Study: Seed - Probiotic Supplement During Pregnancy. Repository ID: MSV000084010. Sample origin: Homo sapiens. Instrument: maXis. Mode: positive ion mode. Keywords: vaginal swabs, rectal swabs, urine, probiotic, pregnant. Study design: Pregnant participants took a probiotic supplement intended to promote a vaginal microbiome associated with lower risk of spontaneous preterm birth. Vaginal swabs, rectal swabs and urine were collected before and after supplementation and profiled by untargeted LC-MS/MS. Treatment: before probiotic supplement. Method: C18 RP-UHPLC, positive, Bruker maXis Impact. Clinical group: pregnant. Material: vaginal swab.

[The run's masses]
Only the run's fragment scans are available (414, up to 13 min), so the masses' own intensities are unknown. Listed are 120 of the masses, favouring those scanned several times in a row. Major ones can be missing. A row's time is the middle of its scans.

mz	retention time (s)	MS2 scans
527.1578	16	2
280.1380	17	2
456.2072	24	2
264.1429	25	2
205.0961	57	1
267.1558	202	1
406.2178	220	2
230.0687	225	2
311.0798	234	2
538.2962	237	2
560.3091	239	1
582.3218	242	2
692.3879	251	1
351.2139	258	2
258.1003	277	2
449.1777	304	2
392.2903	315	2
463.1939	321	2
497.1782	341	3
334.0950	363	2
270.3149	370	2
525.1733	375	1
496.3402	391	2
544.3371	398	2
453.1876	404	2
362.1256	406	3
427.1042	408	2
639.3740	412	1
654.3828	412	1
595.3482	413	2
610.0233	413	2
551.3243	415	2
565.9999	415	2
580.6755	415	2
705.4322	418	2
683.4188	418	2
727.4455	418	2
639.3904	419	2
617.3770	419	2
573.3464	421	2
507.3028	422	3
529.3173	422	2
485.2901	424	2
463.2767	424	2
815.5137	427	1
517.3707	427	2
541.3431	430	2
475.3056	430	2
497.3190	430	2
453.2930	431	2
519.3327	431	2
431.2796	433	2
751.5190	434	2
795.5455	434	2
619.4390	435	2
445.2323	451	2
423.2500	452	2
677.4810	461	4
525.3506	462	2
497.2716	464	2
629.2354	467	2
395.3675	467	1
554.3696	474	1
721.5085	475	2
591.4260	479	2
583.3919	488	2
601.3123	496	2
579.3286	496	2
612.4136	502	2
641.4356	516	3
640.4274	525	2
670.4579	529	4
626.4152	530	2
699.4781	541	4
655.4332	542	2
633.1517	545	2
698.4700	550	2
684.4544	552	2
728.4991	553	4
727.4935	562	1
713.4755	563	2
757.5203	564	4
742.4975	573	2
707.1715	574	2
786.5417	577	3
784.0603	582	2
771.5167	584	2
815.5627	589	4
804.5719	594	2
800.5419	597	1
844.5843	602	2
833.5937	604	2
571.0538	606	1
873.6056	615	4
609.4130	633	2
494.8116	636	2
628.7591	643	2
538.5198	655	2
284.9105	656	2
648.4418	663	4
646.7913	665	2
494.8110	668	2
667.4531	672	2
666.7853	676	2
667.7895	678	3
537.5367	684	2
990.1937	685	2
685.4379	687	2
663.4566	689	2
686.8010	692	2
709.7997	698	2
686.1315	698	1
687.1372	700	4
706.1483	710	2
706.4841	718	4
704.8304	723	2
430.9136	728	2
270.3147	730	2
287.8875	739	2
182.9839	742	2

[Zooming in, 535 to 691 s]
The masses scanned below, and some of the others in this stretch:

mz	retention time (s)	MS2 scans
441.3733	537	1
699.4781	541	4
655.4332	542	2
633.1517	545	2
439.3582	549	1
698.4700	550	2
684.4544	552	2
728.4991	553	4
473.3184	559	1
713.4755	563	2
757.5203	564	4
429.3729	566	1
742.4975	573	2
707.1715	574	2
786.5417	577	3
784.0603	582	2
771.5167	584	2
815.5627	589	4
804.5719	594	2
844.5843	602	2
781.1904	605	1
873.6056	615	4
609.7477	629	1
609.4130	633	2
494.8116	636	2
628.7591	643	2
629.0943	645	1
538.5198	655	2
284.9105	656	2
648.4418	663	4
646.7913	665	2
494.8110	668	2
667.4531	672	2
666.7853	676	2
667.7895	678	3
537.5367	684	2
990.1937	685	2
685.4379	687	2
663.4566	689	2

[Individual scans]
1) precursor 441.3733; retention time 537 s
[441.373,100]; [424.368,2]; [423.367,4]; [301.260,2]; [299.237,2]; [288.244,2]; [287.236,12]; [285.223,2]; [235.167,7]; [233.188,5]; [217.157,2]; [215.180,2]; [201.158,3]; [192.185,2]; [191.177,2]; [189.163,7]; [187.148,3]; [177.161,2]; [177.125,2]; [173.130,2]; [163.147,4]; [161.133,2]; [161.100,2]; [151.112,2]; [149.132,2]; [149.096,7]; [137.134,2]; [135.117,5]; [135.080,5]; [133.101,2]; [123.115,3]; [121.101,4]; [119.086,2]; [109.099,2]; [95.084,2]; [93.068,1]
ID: Tentative: 11-oxo-alpha-amyrin (C30H48O2, [M+H]+), C1CC2(C)C(=CC(=O)C3C4(C)CCC(O)C(C)(C)C4CCC32C)C2C(C)C(C)CCC12C, or a close isomer. (Lipids and lipid-like molecules > Prenol lipids).
Peak assignments:
m/z 95.084 C7H11+
m/z 109.099 C8H13+
m/z 119.086 C9H11+
m/z 121.101 C9H13+
m/z 133.101 C10H13+
m/z 135.080 C9H11O+
m/z 135.117 C10H15+
m/z 137.134 C10H17+
m/z 149.096 C10H13O+
m/z 149.132 C11H17+
m/z 161.133 C12H17+
m/z 163.147 C12H19+
m/z 187.148 C14H19+
m/z 189.163 C14H21+
m/z 191.177 C14H23+
m/z 215.180 C16H23+
m/z 233.188 C16H25O+
m/z 235.167 C15H23O2+
m/z 287.236 C20H31O+
m/z 423.367 C30H47O+ loss of H2O
m/z 441.373 C30H49O2+ precursor

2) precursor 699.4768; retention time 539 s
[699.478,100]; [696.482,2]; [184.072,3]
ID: A weak lead: PC 30:4, C38H68NO8P, [M+H]+. What was isolated is the M+1 isotope of that ion. Confidence 0.59.

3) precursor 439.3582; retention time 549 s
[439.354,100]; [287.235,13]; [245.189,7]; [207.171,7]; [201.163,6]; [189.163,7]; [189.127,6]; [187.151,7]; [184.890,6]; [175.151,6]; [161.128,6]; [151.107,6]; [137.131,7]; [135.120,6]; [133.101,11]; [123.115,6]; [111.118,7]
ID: Ion formula probably C30H47O2+. Confidence 0.76.
Peak assignments:
m/z 111.118 C8H15+
m/z 123.115 C9H15+
m/z 133.101 C10H13+
m/z 189.127 C13H17O+
m/z 189.163 C14H21+
m/z 201.163 C15H21+
m/z 245.189 C17H25O+
m/z 287.235 C20H31O+
m/z 439.354 C30H47O2+ precursor
Chance of each structure for C30H46O2 [M+H]+:
C=C(C)C1CCC2(C=O)CCC3(C)C4CCC5C(C)(C)C(=O)CCC5(C)C4CCC3(C)C12, p=4%
CC1=CCC2(C=O)CCC3(C)C(CCC4C5(C)CCC(=O)C(C)(C)C5CCC43C)C2C1C, p=4%
C=C(CCC=C(C)C=O)C1CCC2(C)C1CCC1C3(C)CCC(=O)C(C)(C)C3CCC12C, p=4%
other, p=88%

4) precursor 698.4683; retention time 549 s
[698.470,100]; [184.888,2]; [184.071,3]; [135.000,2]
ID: Ion formula probably C38H69NO8P+. This scan alone may not settle the call. Confidence 0.69.

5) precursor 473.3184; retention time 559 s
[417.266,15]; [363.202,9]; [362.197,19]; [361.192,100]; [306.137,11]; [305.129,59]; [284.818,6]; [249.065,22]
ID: C29H46O3P+; most likely C29H45O3P as [M+H]+. No structure assigned. Confidence 0.92.
Peak assignments:
m/z 249.065 C13H14O3P+
m/z 305.129 C17H22O3P+
m/z 361.192 C21H30O3P+
Chance of each structure for C29H45O3P [M+H]+:
CC(C)(C)c1ccc(OP(C)(=O)Oc2ccc(C(C)(C)C)cc2C(C)(C)C)c(C(C)(C)C)c1, p=25%
bis(2,4-ditert-butylphenyl) methyl phosphite, COP(Oc1ccc(C(C)(C)C)cc1C(C)(C)C)Oc1ccc(C(C)(C)C)cc1C(C)(C)C, p=14%
Cc1cc(C(C)(C)C)c(OP(O)Oc2ccc(C(C)(C)C)cc2C(C)(C)C)c(C(C)(C)C)c1, p=11%
other, p=50%

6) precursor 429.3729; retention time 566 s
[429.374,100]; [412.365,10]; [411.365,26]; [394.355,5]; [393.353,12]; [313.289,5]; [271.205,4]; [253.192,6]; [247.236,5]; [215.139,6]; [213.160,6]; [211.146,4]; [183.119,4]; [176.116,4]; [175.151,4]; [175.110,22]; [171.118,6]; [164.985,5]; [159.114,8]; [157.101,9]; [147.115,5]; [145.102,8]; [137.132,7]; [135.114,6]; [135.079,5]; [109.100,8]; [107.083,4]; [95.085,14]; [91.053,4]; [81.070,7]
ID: C29H49O2+; most likely C29H48O2 as [M+H]+. No structure assigned. Confidence 0.84. Likely class: Steroids and steroid derivatives.
Peak assignments:
m/z 81.070 C6H9+
m/z 91.053 C7H7+
m/z 95.085 C7H11+
m/z 109.100 C8H13+
m/z 135.079 C9H11O+
m/z 137.132 C10H17+
m/z 145.102 C11H13+
m/z 157.101 C12H13+
m/z 171.118 C13H15+
m/z 175.110 C12H15O+
m/z 183.119 C14H15+
m/z 211.146 C16H19+
m/z 271.205 C19H27O+
m/z 313.289 C23H37+
m/z 393.353 C29H45+ loss of 2 H2O
m/z 411.365 C29H47O+ loss of H2O
m/z 429.374 C29H49O2+ precursor
Chance of each structure for C29H48O2 [M+H]+:
CCC(CCC(C)C1CCC2C3C(=O)C=C4CC(O)CCC4(C)C3CCC12C)C(C)C, p=23%
6alpha-hydroxystigmast-4-en-3-one, CCC(CCC(C)C1CCC2C3CC(O)C4=CC(=O)CCC4(C)C3CCC12C)C(C)C, p=10%
CCC(CCC(C)C1CCC2C3C(C=O)=C4CC(O)CCC4(C)C3CCC12C)C(C)C, p=5%
other, p=62%

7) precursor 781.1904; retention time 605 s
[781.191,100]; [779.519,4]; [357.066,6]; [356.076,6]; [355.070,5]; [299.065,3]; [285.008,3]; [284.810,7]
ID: Reads as siloxane background ion. This scan alone may not settle the call. Confidence 0.93.

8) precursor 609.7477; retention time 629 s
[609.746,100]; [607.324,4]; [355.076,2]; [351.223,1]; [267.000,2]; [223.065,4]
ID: Reads as siloxane background ion. Confidence 0.95.

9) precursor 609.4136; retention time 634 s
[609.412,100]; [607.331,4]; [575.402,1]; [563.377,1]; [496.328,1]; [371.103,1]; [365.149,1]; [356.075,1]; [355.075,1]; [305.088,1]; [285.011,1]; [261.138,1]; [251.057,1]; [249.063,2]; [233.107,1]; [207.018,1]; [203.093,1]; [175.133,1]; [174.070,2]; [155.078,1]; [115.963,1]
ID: Reads as siloxane background ion. This scan alone may not settle the call. Confidence 0.93.

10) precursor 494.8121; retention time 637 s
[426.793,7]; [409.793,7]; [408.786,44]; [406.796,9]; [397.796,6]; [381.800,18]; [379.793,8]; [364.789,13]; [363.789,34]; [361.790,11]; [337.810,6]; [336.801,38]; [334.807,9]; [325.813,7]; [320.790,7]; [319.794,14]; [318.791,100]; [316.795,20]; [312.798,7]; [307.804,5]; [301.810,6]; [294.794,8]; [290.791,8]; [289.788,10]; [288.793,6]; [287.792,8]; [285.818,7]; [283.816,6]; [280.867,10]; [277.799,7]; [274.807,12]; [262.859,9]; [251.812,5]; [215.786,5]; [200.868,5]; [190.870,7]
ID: Reads as inorganic or metal-containing ion. Confidence 0.80.

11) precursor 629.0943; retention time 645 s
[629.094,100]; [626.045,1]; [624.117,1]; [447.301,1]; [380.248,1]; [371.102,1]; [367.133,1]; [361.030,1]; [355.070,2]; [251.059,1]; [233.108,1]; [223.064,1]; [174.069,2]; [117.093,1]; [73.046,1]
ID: Reads as siloxane background ion. This scan alone may not settle the call. Confidence 0.93.

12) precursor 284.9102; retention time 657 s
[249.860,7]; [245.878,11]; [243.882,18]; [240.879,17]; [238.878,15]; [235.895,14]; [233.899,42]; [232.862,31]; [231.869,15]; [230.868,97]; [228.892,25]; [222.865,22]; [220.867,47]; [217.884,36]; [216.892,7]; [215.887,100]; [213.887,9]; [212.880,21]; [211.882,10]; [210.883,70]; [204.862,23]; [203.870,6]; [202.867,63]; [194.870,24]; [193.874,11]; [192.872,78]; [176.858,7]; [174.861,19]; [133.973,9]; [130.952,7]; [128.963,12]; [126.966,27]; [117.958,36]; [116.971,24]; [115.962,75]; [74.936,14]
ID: Reads as inorganic or metal-containing ion. Confidence 0.80.

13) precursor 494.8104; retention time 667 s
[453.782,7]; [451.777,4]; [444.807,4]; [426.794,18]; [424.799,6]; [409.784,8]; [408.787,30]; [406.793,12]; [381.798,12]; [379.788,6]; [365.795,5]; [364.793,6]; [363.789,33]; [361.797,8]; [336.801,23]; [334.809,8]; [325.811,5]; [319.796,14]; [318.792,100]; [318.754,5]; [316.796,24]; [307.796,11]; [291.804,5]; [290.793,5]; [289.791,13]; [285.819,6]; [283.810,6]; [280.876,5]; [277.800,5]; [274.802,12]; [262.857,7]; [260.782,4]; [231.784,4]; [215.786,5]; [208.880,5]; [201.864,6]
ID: Reads as inorganic or metal-containing ion. Confidence 0.80.

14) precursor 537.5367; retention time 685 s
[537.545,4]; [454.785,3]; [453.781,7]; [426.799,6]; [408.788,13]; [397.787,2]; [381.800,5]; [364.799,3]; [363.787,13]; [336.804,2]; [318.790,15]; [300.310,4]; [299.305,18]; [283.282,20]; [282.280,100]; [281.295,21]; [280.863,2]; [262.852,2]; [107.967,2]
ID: Tentatively N-[2-(hexadecanoylamino)ethyl]hexadecanamide, CCCCCCCCCCCCCCCC(=O)NCCNC(=O)CCCCCCCCCCCCCCC or a related isomer (C34H68N2O2, [M+H]+). Confidence 0.65. Likely class: Fatty Acyls.
Peak assignments:
m/z 281.295 C18H37N2+
m/z 282.280 C18H36NO+
m/z 299.305 C18H39N2O+

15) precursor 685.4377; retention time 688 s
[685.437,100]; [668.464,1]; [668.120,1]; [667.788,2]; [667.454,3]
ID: Ion formula probably C42H63NaO4P+. Another ion of the same compound would help confirm this.

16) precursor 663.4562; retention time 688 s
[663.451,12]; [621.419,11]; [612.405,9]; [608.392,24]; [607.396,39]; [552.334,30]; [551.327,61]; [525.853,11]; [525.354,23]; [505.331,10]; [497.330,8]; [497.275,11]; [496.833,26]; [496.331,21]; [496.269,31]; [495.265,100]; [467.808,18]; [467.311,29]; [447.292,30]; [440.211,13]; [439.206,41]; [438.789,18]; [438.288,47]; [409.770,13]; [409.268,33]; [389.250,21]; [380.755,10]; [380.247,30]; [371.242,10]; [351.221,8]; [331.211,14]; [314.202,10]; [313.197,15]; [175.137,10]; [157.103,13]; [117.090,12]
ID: Tentatively Tris(2,4-di-tert-butylphenyl)phosphate, CC(C)(C)c1ccc(OP(=O)(Oc2ccc(C(C)(C)C)cc2C(C)(C)C)Oc2ccc(C(C)(C)C)cc2C(C)(C)C)c(C(C)(C)C)c1 (C42H63O4P, [M+H]+). Confidence 0.55.
Peak assignments:
m/z 157.103 C12H13+
m/z 313.197 C24H25+
m/z 439.206 C26H32O4P+
m/z 495.265 C30H40O4P+
m/z 525.354 C33H50O3P+
m/z 551.327 C34H48O4P+
m/z 607.396 C38H56O4P+ loss of C4H8
m/z 663.451 C42H64O4P+ precursor
Chance of each structure for C42H63O4P [M+H]+:
Tris(2,4-di-tert-butylphenyl)phosphate, CC(C)(C)c1ccc(OP(=O)(Oc2ccc(C(C)(C)C)cc2C(C)(C)C)Oc2ccc(C(C)(C)C)cc2C(C)(C)C)c(C(C)(C)C)c1, p=55%
tris(2,6-ditert-butylphenyl) phosphate, CC(C)(C)c1cccc(C(C)(C)C)c1OP(=O)(Oc1c(C(C)(C)C)cccc1C(C)(C)C)Oc1c(C(C)(C)C)cccc1C(C)(C)C, p=7%
tris(3,5-ditert-butylphenyl) phosphate, CC(C)(C)c1cc(OP(=O)(Oc2cc(C(C)(C)C)cc(C(C)(C)C)c2)Oc2cc(C(C)(C)C)cc(C(C)(C)C)c2)cc(C(C)(C)C)c1, p=5%
tris[3,5-di(butan-2-yl)phenyl] phosphate, CCC(C)c1cc(OP(=O)(Oc2cc(C(C)CC)cc(C(C)CC)c2)Oc2cc(C(C)CC)cc(C(C)CC)c2)cc(C(C)CC)c1, p=4%
tris(3,4-ditert-butylphenyl) phosphate, CC(C)(C)c1ccc(OP(=O)(Oc2ccc(C(C)(C)C)c(C(C)(C)C)c2)Oc2ccc(C(C)(C)C)c(C(C)(C)C)c2)cc1C(C)(C)C, p=4%
other, p=25%

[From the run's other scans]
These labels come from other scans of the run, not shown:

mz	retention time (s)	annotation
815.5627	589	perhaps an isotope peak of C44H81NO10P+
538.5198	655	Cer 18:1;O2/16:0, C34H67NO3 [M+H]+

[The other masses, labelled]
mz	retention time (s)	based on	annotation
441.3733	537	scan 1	tentatively 11-oxo-alpha-amyrin or an isomer, C30H48O2 [M+H]+
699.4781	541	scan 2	perhaps an isotope peak of C38H69NO8P+
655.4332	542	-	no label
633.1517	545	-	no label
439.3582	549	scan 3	tentatively C30H47O2+
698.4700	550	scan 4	tentatively C38H69NO8P+
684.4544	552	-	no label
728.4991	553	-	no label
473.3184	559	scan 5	probably C29H45O3P [M+H]+
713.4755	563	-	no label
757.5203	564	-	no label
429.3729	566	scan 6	probably C29H48O2 [M+H]+
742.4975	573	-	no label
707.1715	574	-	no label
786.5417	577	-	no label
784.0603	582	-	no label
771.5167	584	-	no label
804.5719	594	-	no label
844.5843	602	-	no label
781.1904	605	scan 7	probably a siloxane background ion
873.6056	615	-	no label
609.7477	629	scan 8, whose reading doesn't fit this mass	no label
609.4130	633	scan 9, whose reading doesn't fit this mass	no label
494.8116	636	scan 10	probably an inorganic or metal-containing ion
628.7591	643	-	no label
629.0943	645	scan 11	probably a siloxane background ion
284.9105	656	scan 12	probably an inorganic or metal-containing ion
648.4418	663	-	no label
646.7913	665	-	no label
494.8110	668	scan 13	probably an inorganic or metal-containing ion
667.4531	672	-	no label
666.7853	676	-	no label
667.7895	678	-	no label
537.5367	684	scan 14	tentatively N-[2-(hexadecanoylamino)ethyl]hexadecanamide or an isomer, C34H68N2O2 [M+H]+, usually a lab contaminant
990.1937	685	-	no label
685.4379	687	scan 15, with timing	probably [M+Na]+ of the molecule that gives 663.4566 (tentatively Tris(2,4-di-tert-butylphenyl)phosphate), usually a lab contaminant
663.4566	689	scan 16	tentatively Tris(2,4-di-tert-butylphenyl)phosphate, C42H63O4P [M+H]+, usually a lab contaminant

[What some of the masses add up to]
- At 689 s, 2 masses probably come from one molecule, tentatively Tris(2,4-di-tert-butylphenyl)phosphate (C42H63O4P), usually a lab contaminant: 663.4566 [M+H]+ and 685.4379 [M+Na]+.